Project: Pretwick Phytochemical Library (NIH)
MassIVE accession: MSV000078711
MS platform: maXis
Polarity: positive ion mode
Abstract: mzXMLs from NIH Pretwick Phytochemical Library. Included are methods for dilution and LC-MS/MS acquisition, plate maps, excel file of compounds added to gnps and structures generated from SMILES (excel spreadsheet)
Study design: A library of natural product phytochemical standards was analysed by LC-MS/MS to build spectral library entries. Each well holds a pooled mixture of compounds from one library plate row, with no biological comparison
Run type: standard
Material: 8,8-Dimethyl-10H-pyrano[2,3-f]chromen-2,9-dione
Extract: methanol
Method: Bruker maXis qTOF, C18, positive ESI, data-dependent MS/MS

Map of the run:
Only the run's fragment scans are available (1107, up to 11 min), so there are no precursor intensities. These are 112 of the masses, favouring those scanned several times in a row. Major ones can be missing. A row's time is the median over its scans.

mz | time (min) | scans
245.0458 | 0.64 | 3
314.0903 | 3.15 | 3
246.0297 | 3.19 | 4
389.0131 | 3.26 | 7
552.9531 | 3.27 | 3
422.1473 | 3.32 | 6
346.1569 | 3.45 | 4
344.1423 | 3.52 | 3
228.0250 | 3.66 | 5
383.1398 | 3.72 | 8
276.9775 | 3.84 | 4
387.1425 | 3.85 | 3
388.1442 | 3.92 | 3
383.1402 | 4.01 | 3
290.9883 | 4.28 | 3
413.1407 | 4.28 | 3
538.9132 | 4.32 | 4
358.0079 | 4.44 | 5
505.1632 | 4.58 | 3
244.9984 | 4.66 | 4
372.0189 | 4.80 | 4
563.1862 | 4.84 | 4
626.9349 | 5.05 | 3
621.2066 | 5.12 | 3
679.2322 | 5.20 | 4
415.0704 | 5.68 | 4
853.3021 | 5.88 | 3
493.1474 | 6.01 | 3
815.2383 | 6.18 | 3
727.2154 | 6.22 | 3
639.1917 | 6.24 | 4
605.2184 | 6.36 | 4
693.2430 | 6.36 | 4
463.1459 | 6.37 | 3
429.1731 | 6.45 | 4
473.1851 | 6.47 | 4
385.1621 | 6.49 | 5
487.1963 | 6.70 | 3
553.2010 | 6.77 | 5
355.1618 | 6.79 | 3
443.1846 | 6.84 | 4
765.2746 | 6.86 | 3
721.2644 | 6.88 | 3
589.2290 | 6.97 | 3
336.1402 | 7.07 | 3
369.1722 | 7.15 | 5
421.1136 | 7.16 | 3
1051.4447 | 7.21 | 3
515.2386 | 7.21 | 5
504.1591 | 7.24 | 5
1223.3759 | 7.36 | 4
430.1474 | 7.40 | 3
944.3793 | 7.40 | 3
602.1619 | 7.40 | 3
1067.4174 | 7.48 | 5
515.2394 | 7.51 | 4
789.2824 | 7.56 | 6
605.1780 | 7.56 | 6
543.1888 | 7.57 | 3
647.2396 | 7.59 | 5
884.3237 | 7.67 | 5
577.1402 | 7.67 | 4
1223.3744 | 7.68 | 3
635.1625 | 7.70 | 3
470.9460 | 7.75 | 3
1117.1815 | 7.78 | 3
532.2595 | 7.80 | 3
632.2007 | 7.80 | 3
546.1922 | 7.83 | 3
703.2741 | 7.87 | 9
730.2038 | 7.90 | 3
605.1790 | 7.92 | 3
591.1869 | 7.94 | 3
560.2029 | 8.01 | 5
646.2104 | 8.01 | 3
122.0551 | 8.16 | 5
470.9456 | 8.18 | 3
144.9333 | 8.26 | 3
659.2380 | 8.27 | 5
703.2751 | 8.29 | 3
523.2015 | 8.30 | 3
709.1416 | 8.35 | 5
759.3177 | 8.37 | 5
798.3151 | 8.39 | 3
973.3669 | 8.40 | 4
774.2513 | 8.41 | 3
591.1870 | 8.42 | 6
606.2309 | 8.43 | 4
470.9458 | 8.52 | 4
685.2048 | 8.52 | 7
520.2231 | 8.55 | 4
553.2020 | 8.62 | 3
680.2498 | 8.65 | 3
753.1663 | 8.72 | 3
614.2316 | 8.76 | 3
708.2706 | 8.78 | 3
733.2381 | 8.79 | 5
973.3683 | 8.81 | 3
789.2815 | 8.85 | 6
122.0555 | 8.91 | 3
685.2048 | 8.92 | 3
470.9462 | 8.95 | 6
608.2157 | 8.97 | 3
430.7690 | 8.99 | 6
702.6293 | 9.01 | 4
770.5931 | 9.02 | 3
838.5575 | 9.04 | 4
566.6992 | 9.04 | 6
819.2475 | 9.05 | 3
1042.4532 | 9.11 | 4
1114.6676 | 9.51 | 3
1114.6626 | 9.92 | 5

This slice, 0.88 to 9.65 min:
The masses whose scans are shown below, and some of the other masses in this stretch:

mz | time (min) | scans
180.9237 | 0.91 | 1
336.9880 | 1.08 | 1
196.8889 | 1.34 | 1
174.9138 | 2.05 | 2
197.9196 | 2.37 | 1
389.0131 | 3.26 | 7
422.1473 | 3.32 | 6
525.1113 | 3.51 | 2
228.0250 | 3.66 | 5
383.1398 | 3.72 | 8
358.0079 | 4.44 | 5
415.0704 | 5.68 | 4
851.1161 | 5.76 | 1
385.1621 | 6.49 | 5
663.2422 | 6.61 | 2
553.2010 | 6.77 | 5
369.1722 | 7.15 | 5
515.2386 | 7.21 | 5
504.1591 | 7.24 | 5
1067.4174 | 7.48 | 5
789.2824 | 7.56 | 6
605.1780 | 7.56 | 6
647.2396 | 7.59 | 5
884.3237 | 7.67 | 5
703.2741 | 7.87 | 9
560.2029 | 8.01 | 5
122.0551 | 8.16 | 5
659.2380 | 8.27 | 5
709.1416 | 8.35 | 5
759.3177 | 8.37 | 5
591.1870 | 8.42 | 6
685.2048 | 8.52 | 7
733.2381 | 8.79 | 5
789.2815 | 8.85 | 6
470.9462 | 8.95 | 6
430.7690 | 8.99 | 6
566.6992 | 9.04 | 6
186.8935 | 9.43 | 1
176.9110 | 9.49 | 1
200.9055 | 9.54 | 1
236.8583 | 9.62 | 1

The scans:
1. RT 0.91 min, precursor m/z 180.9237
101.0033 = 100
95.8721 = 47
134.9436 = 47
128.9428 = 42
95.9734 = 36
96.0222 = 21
Reads as inorganic or metal-containing ion. Confidence 0.65.

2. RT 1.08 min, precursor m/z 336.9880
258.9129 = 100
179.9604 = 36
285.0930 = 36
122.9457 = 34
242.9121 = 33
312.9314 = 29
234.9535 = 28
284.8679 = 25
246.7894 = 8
Reads as inorganic or metal-containing ion. Confidence 0.65.

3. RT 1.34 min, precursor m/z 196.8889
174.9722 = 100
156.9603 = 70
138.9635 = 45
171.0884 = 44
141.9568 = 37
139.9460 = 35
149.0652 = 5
Reads as inorganic or metal-containing ion. Confidence 0.65.

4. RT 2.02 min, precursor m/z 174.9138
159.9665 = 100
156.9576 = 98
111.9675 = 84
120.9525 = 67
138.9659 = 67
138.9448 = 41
Reads as inorganic or metal-containing ion. Confidence 0.65.

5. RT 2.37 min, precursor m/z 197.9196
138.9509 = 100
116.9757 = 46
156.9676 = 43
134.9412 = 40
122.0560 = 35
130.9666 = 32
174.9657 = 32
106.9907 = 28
Reads as inorganic or metal-containing ion. Confidence 0.65.

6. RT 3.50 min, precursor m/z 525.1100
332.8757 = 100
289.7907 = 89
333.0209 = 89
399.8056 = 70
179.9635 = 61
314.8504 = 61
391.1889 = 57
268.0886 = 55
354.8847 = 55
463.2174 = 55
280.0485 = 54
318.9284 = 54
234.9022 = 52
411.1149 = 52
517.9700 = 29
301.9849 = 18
Reads as inorganic or metal-containing ion. Confidence 0.65.

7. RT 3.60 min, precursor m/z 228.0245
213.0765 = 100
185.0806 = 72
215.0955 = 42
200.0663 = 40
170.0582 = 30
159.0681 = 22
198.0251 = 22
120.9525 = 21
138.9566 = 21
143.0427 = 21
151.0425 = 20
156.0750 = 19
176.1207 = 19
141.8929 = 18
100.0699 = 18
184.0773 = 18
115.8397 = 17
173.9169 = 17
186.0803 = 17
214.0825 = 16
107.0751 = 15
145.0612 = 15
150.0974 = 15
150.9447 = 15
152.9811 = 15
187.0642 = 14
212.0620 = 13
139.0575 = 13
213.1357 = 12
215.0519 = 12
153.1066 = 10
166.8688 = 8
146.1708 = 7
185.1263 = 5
Tentative composition C7H6N3O6+. Much of the strong signal is not assigned to this ion.

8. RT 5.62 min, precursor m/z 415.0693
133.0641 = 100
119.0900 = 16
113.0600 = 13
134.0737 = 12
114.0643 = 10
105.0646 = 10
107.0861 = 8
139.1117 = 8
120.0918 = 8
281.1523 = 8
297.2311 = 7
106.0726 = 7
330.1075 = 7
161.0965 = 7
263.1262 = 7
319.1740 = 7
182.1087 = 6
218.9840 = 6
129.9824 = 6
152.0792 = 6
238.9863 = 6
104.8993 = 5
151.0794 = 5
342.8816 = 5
Tentative composition C23H21Cl2OS+. This scan alone may not settle the call. Confidence 0.67.
Peak formulas, by exact mass: 107.0861 = C8H11+ | 133.0641 = C9H9O+ | 139.1117 = C9H15O+ | 161.0965 = C11H13O+
Possible structures for C23H20Cl2OS [M+H]+ (probability): Cc1ccc(C(=O)CC(Sc2ccc(Cl)cc2)c2ccc(Cl)cc2)cc1C: 0.25 | none of these: 0.75

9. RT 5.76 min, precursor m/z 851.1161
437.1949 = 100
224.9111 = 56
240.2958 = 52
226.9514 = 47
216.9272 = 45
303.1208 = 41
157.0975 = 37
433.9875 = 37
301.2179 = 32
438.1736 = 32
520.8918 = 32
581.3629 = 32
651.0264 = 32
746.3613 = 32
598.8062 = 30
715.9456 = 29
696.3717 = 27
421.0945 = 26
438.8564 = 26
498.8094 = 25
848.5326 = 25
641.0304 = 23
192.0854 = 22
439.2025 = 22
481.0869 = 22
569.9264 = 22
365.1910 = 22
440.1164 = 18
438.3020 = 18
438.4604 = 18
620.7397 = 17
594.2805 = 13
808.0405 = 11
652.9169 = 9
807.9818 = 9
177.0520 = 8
Tentative composition C46H40Cl4NaO2S2+. Another ion of the same compound would help confirm this.

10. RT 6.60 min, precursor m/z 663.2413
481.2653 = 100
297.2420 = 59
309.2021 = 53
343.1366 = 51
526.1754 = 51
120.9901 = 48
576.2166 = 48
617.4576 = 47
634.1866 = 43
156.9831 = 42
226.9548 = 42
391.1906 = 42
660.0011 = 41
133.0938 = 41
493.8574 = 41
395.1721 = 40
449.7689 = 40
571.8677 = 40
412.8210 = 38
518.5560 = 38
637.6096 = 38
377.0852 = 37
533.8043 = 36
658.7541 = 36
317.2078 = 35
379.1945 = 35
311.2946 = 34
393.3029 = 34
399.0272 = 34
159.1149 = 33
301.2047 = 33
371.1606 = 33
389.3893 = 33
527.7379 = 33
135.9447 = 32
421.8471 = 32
Tentative composition C34H40NaO12+.

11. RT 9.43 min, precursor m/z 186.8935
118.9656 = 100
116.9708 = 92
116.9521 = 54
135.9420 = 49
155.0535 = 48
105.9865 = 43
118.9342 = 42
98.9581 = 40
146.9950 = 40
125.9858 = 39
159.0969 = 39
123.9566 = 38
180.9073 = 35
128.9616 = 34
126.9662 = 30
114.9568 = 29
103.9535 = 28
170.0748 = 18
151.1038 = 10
Reads as inorganic or metal-containing ion. Confidence 0.65.

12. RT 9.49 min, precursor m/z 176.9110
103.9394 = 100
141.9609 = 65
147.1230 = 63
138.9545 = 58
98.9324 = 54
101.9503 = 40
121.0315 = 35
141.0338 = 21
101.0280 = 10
Reads as inorganic or metal-containing ion. Confidence 0.65.

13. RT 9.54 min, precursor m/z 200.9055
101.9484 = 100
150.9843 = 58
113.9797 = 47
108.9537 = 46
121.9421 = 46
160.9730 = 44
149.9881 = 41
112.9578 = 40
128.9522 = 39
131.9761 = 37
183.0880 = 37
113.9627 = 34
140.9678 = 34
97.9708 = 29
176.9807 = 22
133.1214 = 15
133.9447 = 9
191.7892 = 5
Reads as inorganic or metal-containing ion. Confidence 0.65.

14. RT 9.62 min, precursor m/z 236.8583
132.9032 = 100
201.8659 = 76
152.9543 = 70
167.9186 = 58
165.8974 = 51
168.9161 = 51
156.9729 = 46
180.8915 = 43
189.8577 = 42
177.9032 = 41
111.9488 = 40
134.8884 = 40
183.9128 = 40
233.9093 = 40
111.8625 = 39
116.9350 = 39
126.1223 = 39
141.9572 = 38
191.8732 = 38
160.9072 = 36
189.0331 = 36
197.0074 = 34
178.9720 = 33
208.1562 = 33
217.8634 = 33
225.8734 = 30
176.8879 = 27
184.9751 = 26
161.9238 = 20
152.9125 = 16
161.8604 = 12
Reads as inorganic or metal-containing ion. Confidence 0.65.

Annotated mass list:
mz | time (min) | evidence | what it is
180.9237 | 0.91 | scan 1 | probably an inorganic or metal-containing ion
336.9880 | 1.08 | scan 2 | probably an inorganic or metal-containing ion
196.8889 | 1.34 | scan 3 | probably an inorganic or metal-containing ion
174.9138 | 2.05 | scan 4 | probably an inorganic or metal-containing ion
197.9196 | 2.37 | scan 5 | probably an inorganic or metal-containing ion
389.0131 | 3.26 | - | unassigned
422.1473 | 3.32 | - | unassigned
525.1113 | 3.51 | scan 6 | probably an inorganic or metal-containing ion
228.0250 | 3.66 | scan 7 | tentatively C7H6N3O6+ (the spectrum may be mixed)
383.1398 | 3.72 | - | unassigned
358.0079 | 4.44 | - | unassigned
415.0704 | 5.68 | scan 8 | tentatively C23H21Cl2OS+
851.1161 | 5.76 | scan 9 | tentatively C46H40Cl4NaO2S2+
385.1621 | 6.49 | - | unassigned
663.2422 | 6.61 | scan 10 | tentatively C34H40NaO12+
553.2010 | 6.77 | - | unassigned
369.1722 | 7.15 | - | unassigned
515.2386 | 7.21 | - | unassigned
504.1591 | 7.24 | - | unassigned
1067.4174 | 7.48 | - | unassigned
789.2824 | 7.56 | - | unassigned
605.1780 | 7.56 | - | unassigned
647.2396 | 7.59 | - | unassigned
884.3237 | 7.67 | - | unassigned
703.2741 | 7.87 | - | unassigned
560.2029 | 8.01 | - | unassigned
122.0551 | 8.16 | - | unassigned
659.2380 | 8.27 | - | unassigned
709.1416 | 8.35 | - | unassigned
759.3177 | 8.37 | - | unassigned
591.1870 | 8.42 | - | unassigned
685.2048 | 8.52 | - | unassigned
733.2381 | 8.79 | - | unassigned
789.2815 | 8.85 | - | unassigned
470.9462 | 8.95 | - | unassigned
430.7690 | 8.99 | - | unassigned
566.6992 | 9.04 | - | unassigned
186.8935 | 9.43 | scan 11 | probably an inorganic or metal-containing ion
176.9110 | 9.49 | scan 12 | probably an inorganic or metal-containing ion
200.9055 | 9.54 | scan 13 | probably an inorganic or metal-containing ion
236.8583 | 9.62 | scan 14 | probably an inorganic or metal-containing ion